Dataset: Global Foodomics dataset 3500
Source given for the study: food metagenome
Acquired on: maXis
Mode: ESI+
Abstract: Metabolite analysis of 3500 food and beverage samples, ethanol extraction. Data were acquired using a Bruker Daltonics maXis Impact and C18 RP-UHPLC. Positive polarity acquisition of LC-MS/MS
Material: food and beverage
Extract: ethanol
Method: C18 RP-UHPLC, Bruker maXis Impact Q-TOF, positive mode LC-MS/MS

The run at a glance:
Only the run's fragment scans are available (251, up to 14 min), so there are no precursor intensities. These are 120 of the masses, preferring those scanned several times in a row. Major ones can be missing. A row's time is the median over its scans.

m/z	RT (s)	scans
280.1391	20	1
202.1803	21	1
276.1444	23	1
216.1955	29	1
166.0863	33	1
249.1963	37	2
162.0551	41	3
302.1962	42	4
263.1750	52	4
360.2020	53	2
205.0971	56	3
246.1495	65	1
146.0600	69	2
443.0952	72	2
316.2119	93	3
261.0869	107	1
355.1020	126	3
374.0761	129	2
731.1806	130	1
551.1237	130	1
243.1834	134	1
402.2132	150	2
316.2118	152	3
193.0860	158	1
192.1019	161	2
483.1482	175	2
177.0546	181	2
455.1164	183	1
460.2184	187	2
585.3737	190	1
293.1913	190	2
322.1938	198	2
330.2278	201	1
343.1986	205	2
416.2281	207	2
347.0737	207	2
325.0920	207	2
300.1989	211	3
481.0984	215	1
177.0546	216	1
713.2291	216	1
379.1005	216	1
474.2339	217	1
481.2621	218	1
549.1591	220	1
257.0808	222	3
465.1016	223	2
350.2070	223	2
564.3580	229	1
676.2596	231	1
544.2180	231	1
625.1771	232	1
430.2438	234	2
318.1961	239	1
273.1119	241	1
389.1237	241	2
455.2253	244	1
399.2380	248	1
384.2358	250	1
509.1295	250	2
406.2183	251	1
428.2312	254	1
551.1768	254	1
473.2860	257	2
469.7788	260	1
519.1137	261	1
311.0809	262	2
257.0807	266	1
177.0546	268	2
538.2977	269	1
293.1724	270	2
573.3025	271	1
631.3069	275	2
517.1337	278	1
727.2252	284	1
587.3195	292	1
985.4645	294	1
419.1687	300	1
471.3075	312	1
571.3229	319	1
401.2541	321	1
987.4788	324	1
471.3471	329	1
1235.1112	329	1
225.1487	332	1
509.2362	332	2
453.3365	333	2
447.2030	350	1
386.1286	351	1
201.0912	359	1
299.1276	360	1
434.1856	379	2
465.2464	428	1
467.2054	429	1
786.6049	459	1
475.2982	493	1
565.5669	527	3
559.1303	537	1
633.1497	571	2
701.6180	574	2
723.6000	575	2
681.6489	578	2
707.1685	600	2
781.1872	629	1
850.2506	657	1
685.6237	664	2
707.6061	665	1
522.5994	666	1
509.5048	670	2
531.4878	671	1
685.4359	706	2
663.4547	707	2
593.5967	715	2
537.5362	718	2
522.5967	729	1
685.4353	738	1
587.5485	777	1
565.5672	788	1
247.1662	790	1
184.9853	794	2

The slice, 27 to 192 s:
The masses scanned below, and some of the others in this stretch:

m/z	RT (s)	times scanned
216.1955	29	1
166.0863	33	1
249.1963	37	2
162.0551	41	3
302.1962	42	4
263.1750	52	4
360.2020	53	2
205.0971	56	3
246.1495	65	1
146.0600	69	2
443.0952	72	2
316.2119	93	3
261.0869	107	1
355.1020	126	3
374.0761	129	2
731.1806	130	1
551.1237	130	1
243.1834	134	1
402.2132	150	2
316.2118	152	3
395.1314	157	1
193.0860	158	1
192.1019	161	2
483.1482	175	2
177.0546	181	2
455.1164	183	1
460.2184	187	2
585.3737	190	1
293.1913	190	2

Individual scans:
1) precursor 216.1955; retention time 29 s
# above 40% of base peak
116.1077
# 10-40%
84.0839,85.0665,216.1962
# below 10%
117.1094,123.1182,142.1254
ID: Small ions: 116.1077 C6H14NO+. Tentative formulas, best first: C12H26NO2+, score 0.22. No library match.

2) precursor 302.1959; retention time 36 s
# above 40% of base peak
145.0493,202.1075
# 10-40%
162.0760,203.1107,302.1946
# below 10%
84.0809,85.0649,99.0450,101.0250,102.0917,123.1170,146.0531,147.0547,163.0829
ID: Likely CC1(C)CC(O)CC(C)(C)N1CCOC(=O)CCC(=O)O (C15H27NO5, [M+H]+).
Ranked candidates for C15H27NO5 [M+H]+: 72% CC1(C)CC(O)CC(C)(C)N1CCOC(=O)CCC(=O)O; 28% other
Peak formulas, by exact mass: 302.1946 C15H28NO5+ (precursor); 202.1075 C9H16NO4+ (loss of C6H12O); 162.0760 C6H12NO4+ (loss of C9H16O); 145.0493 C6H9O4+ (loss of C9H19NO); 123.1170 C9H15+ (loss of C6H13NO5); 102.0917 C5H12NO+; 99.0450 C5H7O2+; 85.0649 C5H9O+

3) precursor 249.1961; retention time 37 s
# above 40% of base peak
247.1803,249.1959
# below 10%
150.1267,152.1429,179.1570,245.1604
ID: Likely formula C15H24N2O ([M+H]+, ion C15H25N2O+).

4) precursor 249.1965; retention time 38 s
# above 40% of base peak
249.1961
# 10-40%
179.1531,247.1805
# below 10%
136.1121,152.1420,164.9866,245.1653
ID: Likely formula C15H24N2O ([M+H]+, ion C15H25N2O+).

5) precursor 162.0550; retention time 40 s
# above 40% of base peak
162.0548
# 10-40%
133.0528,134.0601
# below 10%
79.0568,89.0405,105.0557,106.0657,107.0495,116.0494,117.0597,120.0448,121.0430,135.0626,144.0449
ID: Likely formula C9H7NO2 ([M+H]+, ion C9H8NO2+).
Peak formulas, by exact mass: 162.0548 C9H8NO2+ (precursor); 144.0449 C9H6NO+ (loss of H2O); 134.0601 C8H8NO+ (loss of CO); 133.0528 C8H7NO+•; 120.0448 C7H6NO+ (loss of C2H2O); 116.0494 C8H6N+ (loss of CH2O2); 107.0495 C7H7O+ (loss of C2HNO); 106.0657 C7H8N+ (loss of C2O2)

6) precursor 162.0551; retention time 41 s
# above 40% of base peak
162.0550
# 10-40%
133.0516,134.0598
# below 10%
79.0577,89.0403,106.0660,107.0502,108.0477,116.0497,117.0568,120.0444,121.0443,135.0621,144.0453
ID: Likely formula C9H7NO2 ([M+H]+, ion C9H8NO2+). A better scan would help confirm this.
Peak formulas, by exact mass: 162.0550 C9H8NO2+ (precursor); 144.0453 C9H6NO+ (loss of H2O); 134.0598 C8H8NO+ (loss of CO); 133.0516 C8H7NO+•; 120.0444 C7H6NO+ (loss of C2H2O); 117.0568 C8H7N+•; 116.0497 C8H6N+ (loss of CH2O2); 107.0502 C7H7O+ (loss of C2HNO); 106.0660 C7H8N+ (loss of C2O2)

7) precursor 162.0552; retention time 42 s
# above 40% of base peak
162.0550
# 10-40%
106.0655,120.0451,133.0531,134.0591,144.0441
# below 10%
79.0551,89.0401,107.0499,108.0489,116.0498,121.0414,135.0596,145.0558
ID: Likely formula C9H7NO2 ([M+H]+, ion C9H8NO2+).
Peak formulas, by exact mass: 162.0550 C9H8NO2+ (precursor); 144.0441 C9H6NO+ (loss of H2O); 133.0531 C8H7NO+•; 120.0451 C7H6NO+ (loss of C2H2O); 116.0498 C8H6N+ (loss of CH2O2); 107.0499 C7H7O+ (loss of C2HNO); 106.0655 C7H8N+ (loss of C2O2); 79.0551 C6H7+ (loss of C3HNO2)

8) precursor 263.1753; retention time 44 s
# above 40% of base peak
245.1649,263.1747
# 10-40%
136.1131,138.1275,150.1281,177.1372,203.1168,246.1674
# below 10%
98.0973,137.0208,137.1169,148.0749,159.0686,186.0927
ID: Level 2: Oxysophocarpine | C15H22N2O2 | [M+H]+ | O=C1C=CCC2C3CCC[N+]4([O-])CCCC(CN12)C34.
Peak formulas, by exact mass: 263.1747 C15H23N2O2+ (precursor); 245.1649 C15H21N2O+ (loss of H2O); 186.0927 C12H12NO+; 159.0686 C10H9NO+•; 150.1281 C10H16N+ (loss of C5H7NO2); 138.1275 C9H16N+ (loss of C6H7NO2); 136.1131 C9H14N+ (loss of C6H9NO2); 98.0973 C6H12N+ (loss of C9H11NO2)

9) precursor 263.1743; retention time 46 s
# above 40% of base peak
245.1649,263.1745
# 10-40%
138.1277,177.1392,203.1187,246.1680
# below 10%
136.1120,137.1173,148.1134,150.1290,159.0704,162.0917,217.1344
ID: [M+H]+ of C15H22N2O2. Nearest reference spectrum Oxysophocarpine, C1C2CCC[N+]3([O-])CCCC(C4CC=CC(=O)N14)C23; the fit is partial, so an isomer is as likely.
Peak formulas, by exact mass: 263.1745 C15H23N2O2+ (precursor); 245.1649 C15H21N2O+ (loss of H2O); 203.1187 C12H15N2O+ (loss of C3H8O); 177.1392 C11H17N2+ (loss of C4H6O2); 162.0917 C10H12NO+ (loss of C5H11NO); 150.1290 C10H16N+ (loss of C5H7NO2); 148.1134 C10H14N+ (loss of C5H9NO2); 138.1277 C9H16N+ (loss of C6H7NO2); 136.1120 C9H14N+ (loss of C6H9NO2)

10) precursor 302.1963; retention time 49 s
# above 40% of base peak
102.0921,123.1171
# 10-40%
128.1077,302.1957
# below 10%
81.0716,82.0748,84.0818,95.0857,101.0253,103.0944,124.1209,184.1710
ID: [M+H]+ of C15H27NO5; best candidate, uncertain: CC1(C)CC(OC(=O)CCC(=O)O)CC(C)(C)N1CCO.
Ranked candidates for C15H27NO5 [M+H]+: 66% CC1(C)CC(OC(=O)CCC(=O)O)CC(C)(C)N1CCO; 5% CC1(C)CC(O)CC(C)(C)N1CCOC(=O)CCC(=O)O; 4% CCON1C(C)(C)CC(OC(=O)CCC(=O)O)CC1(C)C; 3% CC(O)N1C(C)(C)CC(OC(=O)CCC(=O)O)CC1(C)C; 22% other
Peak formulas, by exact mass: 302.1957 C15H28NO5+ (precursor); 128.1077 C7H14NO+ (loss of C8H14O4); 123.1171 C9H15+ (loss of C6H13NO5); 102.0921 C5H12NO+; 84.0818 C5H10N+

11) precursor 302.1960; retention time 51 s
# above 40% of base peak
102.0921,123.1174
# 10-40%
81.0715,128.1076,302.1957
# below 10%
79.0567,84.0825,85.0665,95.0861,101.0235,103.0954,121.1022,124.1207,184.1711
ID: [M+H]+ of C15H27NO5; best candidate, uncertain: CC1(C)CC(OC(=O)CCC(=O)O)CC(C)(C)N1CCO.
Ranked candidates for C15H27NO5 [M+H]+: 66% CC1(C)CC(OC(=O)CCC(=O)O)CC(C)(C)N1CCO; 5% CC1(C)CC(O)CC(C)(C)N1CCOC(=O)CCC(=O)O; 4% CCON1C(C)(C)CC(OC(=O)CCC(=O)O)CC1(C)C; 3% CC(O)N1C(C)(C)CC(OC(=O)CCC(=O)O)CC1(C)C; 22% other
Peak formulas, by exact mass: 302.1957 C15H28NO5+ (precursor); 128.1076 C7H14NO+ (loss of C8H14O4); 123.1174 C9H15+ (loss of C6H13NO5); 102.0921 C5H12NO+

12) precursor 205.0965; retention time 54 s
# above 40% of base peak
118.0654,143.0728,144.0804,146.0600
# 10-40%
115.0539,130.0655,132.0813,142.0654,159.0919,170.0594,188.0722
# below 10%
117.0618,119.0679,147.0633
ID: C11H12N2O2, seen as [M+H]+. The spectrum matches Tryptophan, NC(Cc1c[nH]c2ccccc12)C(=O)O (MSI level 2). Stereochemistry is not determined.
Peak formulas, by exact mass: 159.0919 C10H11N2+ tryptophan immonium; 146.0600 C9H8NO+ (loss of C2H5NO); 144.0804 C10H10N+ (loss of CH3NO2); 143.0728 C10H9N+•; 142.0654 C10H8N+ (loss of CH5NO2); 132.0813 C9H10N+ (loss of C2H3NO2); 130.0655 C9H8N+ indolylmethyl (quinolinium); 118.0654 C8H8N+ (loss of C3H5NO2); 115.0539 C9H7+ (loss of C2H6N2O2)

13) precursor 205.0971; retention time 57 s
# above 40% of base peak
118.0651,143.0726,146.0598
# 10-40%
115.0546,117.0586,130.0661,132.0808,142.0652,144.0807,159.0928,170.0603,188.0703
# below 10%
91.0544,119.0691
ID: Neutral formula C11H12N2O2 ([M+H]+); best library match Tryptophan, SMILES C(c1c[nH]c2ccccc12)C(N)C(=O)O.
Peak formulas, by exact mass: 188.0703 C11H10NO2+ (loss of NH3); 170.0603 C11H8NO+ (loss of H2O + NH3); 159.0928 C10H11N2+ tryptophan immonium; 146.0598 C9H8NO+ (loss of C2H5NO); 144.0807 C10H10N+ (loss of CH3NO2); 143.0726 C10H9N+•; 142.0652 C10H8N+ (loss of CH5NO2); 132.0808 C9H10N+ (loss of C2H3NO2); 130.0661 C9H8N+ indolylmethyl (quinolinium); 118.0651 C8H8N+ (loss of C3H5NO2); 117.0586 C8H7N+•; 115.0546 C9H7+ (loss of C2H6N2O2); 91.0544 C7H7+ (loss of C4H6N2O2)

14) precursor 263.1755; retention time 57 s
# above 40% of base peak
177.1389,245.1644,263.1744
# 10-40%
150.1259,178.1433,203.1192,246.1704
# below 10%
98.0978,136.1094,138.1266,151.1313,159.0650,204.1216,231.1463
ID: Neutral losses: H2O to 245.1644. Tentative formulas, best first: C15H23N2O2+, score 0.86. The first would be C15H22N2O2 as [M+H]+. Assuming C15H23N2O2+: peaks explained: 245.1644 C15H21N2O+, 203.1192 C12H15N2O+, 177.1389 C11H17N2+. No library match.

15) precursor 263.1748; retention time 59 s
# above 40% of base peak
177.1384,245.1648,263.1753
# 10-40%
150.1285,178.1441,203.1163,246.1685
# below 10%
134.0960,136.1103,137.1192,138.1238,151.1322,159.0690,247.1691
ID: [M+H]+ of C15H22N2O2; a weak lead is Oxysophocarpine, O=C1C=CCC2C3CCC[N+]4([O-])CCCC(CN12)C34 or something close to it.
Ranked candidates for C15H22N2O2 [M+H]+: 43% Oxysophocarpine, O=C1C=CCC2C3CCC[N+]4([O-])CCCC(CN12)C34; 3% O=C1C=CCC2C3CCCN4CCCC(O)(CN12)C34; 54% other
Peak formulas, by exact mass: 263.1753 C15H23N2O2+ (precursor); 245.1648 C15H21N2O+ (loss of H2O); 177.1384 C11H17N2+ (loss of C4H6O2); 150.1285 C10H16N+ (loss of C5H7NO2); 134.0960 C9H12N+ (loss of C6H11NO2)

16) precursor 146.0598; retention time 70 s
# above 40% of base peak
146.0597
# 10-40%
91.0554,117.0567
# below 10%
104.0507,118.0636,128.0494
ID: The ion is C9H8NO+. A better scan would help confirm this.
Peak formulas, by exact mass: 146.0597 C9H8NO+ (precursor); 128.0494 C9H6N+ (loss of H2O); 117.0567 C8H7N+•; 104.0507 C7H6N+ (loss of C2H2O); 91.0554 C7H7+ (loss of C2HNO)

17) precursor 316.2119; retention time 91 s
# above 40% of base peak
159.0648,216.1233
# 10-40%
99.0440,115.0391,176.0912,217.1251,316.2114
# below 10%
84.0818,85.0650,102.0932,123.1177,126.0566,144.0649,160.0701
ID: [M+H]+ of C16H29NO5; best candidate, uncertain: COC(=O)CCC(=O)OCCN1C(C)(C)CC(O)CC1(C)C.
Ranked candidates for C16H29NO5 [M+H]+: 64% COC(=O)CCC(=O)OCCN1C(C)(C)CC(O)CC1(C)C; 6% C=C(CC(=O)OC)OOCCN1C(C)(C)CC(O)CC1(C)C; 3% COC(=O)CCC(=O)OCCN1C(C)(C)CCC(O)C1(C)C; 27% other
Peak formulas, by exact mass: 316.2114 C16H30NO5+ (precursor); 216.1233 C10H18NO4+ (loss of C6H12O); 176.0912 C7H14NO4+ (loss of C9H16O); 159.0648 C7H11O4+ (loss of C9H19NO); 144.0649 C6H10NO3+ (loss of C10H20O2); 123.1177 C9H15+ (loss of C7H15NO5); 115.0391 C5H7O3+; 99.0440 C5H7O2+; 85.0650 C5H9O+

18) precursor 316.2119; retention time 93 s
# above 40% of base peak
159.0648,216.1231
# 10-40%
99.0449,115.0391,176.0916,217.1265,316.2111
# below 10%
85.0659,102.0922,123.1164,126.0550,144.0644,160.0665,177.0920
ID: [M+H]+ of C16H29NO5; best candidate, uncertain: COC(=O)CCC(=O)OCCN1C(C)(C)CC(O)CC1(C)C.
Ranked candidates for C16H29NO5 [M+H]+: 65% COC(=O)CCC(=O)OCCN1C(C)(C)CC(O)CC1(C)C; 6% C=C(CC(=O)OC)OOCCN1C(C)(C)CC(O)CC1(C)C; 3% COC(=O)CCC(=O)OCCN1C(C)(C)CCC(O)C1(C)C; 26% other
Peak formulas, by exact mass: 316.2111 C16H30NO5+ (precursor); 216.1231 C10H18NO4+ (loss of C6H12O); 176.0916 C7H14NO4+ (loss of C9H16O); 159.0648 C7H11O4+ (loss of C9H19NO); 115.0391 C5H7O3+; 102.0922 C5H12NO+; 99.0449 C5H7O2+; 85.0659 C5H9O+

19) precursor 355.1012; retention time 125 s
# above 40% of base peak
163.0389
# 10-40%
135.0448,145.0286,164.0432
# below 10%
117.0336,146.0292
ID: Putatively Chlorogenic Acid (C16H18O9, [M+H]+): O=C(C=Cc1ccc(O)c(O)c1)OC1CC(O)(C(=O)O)CC(O)C1O Alternative with the same formula: Cryptochlorogenic acid (O=C(C=Cc1ccc(O)c(O)c1)OC1C(O)CC(O)(C(=O)O)CC1O).
Peak formulas, by exact mass: 163.0389 C9H7O3+ (loss of C7H12O6); 145.0286 C9H5O2+; 135.0448 C8H7O2+; 117.0336 C8H5O+

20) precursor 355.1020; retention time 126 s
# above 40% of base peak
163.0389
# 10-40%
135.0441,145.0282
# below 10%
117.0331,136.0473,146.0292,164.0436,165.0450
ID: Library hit: Chlorogenic Acid; C16H18O9; [M+H]+; O=C(C=Cc1ccc(O)c(O)c1)OC1CC(O)(C(=O)O)CC(O)C1O. Ambiguous: Cryptochlorogenic acid (O=C(C=Cc1ccc(O)c(O)c1)OC1C(O)CC(O)(C(=O)O)CC1O) fits too.
Peak formulas, by exact mass: 163.0389 C9H7O3+ (loss of C7H12O6); 145.0282 C9H5O2+; 135.0441 C8H7O2+; 117.0331 C8H5O+

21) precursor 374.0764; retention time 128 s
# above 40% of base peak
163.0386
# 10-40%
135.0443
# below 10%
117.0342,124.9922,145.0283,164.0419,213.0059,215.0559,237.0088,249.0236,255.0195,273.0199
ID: No confident formula. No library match.

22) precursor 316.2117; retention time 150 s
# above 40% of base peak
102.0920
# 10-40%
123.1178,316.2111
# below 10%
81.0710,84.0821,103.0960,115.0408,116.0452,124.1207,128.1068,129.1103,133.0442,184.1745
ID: Likely formula C16H29NO5 ([M+H]+, ion C16H30NO5+). Class: Fatty Acyls.
Ranked candidates for C16H29NO5 [M+H]+: 11% COC(=O)CCC(=O)OCCN1C(C)(C)CC(O)CC1(C)C; 3% CC1(C)CC(OC(=O)CCCC(=O)O)CC(C)(C)N1CCO (in silico); 3% COC(=O)CCC(=O)OC1CC(C)(C)N(CCO)C(C)(C)C1 (in silico); 83% other
Peak formulas, by exact mass: 316.2111 C16H30NO5+ (precursor); 128.1068 C7H14NO+ (loss of C9H16O4); 123.1178 C9H15+ (loss of C7H15NO5); 102.0920 C5H12NO+; 81.0710 C6H9+

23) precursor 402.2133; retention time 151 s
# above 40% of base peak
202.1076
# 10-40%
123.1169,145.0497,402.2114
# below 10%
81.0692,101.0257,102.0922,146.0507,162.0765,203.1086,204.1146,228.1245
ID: Likely formula C19H31NO8 ([M+H]+, ion C19H32NO8+).
Ranked candidates for C19H31NO8 [M+H]+: 22% CC1(C)CC(OC(=O)CCC(=O)O)CC(C)(C)N1CCOC(=O)CCC(=O)O (in silico); 78% other
Peak formulas, by exact mass: 402.2114 C19H32NO8+ (precursor); 228.1245 C11H18NO4+ (loss of C8H14O4); 202.1076 C9H16NO4+; 162.0765 C6H12NO4+; 145.0497 C6H9O4+; 123.1169 C9H15+

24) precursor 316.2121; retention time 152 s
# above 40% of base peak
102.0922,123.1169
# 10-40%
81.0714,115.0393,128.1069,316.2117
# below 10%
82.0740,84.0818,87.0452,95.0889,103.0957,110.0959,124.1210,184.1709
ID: Likely formula C16H29NO5 ([M+H]+, ion C16H30NO5+).
Ranked candidates for C16H29NO5 [M+H]+: 11% COC(=O)CCC(=O)OCCN1C(C)(C)CC(O)CC1(C)C; 3% CC1(C)CC(OC(=O)CCCC(=O)O)CC(C)(C)N1CCO (in silico); 3% COC(=O)CCC(=O)OC1CC(C)(C)N(CCO)C(C)(C)C1 (in silico); 83% other
Peak formulas, by exact mass: 316.2117 C16H30NO5+ (precursor); 128.1069 C7H14NO+ (loss of C9H16O4); 123.1169 C9H15+ (loss of C7H15NO5); 115.0393 C5H7O3+; 102.0922 C5H12NO+; 84.0818 C5H10N+

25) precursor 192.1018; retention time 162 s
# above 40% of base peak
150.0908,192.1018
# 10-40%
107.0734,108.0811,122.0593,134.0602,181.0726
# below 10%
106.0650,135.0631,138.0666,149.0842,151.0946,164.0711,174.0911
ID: The ion is C11H14NO2+. A better scan would help confirm this.
Peak formulas, by exact mass: 192.1018 C11H14NO2+ (precursor); 174.0911 C11H12NO+ (loss of H2O); 164.0711 C9H10NO2+ (loss of C2H4); 150.0908 C9H12NO+ (loss of C2H2O); 149.0842 C9H11NO+•; 134.0602 C8H8NO+ (loss of C3H6O); 122.0593 C7H8NO+ (loss of C4H6O); 108.0811 C7H10N+ (loss of C4H4O2); 107.0734 C7H9N+•; 106.0650 C7H8N+ (loss of C4H6O2)

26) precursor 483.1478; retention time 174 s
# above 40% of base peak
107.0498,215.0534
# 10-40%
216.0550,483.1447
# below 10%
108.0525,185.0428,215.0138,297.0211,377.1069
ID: Likely formula C20H28O12 ([M+Na]+, ion C20H28NaO12+). Class: Organooxygen compounds.
Peak formulas, by exact mass: 483.1447 C20H28NaO12+ (precursor); 377.1069 C13H22NaO11+ (loss of C7H6O); 215.0534 C7H12NaO6+; 185.0428 C6H10NaO5+; 107.0498 C7H7O+

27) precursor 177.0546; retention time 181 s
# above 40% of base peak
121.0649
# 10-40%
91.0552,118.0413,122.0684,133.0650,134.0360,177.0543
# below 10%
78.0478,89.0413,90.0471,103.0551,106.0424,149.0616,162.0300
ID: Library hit: herniarin; C10H8O3; [M+H]+; COc1ccc2ccc(=O)oc2c1.
Peak formulas, by exact mass: 177.0543 C10H9O3+ (precursor); 134.0360 C8H6O2+•; 133.0650 C9H9O+ (loss of CO2); 121.0649 C8H9O+ (loss of C2O2); 118.0413 C8H6O+•; 103.0551 C8H7+ (loss of C2H2O3); 91.0552 C7H7+ (loss of C3H2O3)

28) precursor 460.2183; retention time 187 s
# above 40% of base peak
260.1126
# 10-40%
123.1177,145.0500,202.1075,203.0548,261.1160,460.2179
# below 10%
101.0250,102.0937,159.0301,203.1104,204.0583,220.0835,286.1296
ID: Tentative composition C21H34NO10+.
Ranked candidates for C21H33NO10 [M+H]+: 11% CC1(C)CC(OC(=O)CCC(=O)O)CC(C)(C)N1CCOC(=O)CCC(=O)OCC(=O)O (in silico); 89% other
Peak formulas, by exact mass: 460.2179 C21H34NO10+ (precursor); 286.1296 C13H20NO6+ (loss of C8H14O4); 260.1126 C11H18NO6+; 203.0548 C8H11O6+; 202.1075 C9H16NO4+; 159.0301 C6H7O5+; 145.0500 C6H9O4+; 123.1177 C9H15+

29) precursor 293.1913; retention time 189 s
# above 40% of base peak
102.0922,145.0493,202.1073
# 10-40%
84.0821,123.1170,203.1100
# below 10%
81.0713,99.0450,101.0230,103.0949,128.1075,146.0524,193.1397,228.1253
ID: Small ions: 128.1075 C7H14NO+, 123.1170 C9H15+. No confident formula. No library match.

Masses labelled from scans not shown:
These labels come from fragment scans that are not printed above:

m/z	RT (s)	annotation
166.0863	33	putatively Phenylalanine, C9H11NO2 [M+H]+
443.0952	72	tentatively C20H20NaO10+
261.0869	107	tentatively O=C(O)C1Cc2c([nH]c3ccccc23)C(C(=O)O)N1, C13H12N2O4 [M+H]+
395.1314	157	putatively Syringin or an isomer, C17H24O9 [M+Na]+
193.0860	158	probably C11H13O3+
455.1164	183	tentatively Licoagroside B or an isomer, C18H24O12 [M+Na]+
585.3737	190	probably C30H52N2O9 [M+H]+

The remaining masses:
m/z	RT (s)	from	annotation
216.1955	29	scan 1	no label
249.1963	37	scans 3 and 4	probably C15H24N2O [M+H]+
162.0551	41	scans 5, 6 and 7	probably C9H7NO2 [M+H]+
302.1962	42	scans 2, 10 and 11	likely CC1(C)CC(O)CC(C)(C)N1CCOC(=O)CCC(=O)O, C15H27NO5 [M+H]+, usually a lab contaminant
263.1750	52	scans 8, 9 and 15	putatively Oxysophocarpine, C15H22N2O2 [M+H]+
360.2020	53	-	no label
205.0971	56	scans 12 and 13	putatively Tryptophan, C11H12N2O2 [M+H]+
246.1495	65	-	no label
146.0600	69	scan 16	probably C9H8NO+
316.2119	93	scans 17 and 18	tentatively COC(=O)CCC(=O)OCCN1C(C)(C)CC(O)CC1(C)C, C16H29NO5 [M+H]+, usually a lab contaminant
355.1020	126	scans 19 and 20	putatively Chlorogenic Acid or an isomer, C16H18O9 [M+H]+
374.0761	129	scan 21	no label
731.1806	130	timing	probably [2M+Na]+ of the molecule that gives 355.1020 (putatively Chlorogenic Acid or an isomer)
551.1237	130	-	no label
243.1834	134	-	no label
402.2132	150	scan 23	probably C19H31NO8 [M+H]+
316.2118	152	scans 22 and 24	probably C16H29NO5 [M+H]+
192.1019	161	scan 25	probably C11H14NO2+
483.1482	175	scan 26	probably C20H28O12 [M+Na]+
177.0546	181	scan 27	putatively herniarin, C10H8O3 [M+H]+
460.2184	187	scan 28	tentatively C21H34NO10+
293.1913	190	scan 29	no label

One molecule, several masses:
- At 126 s, 2 masses probably come from one molecule, putatively Chlorogenic Acid or an isomer (C16H18O9): 355.1020 [M+H]+ and 731.1806 [2M+Na]+.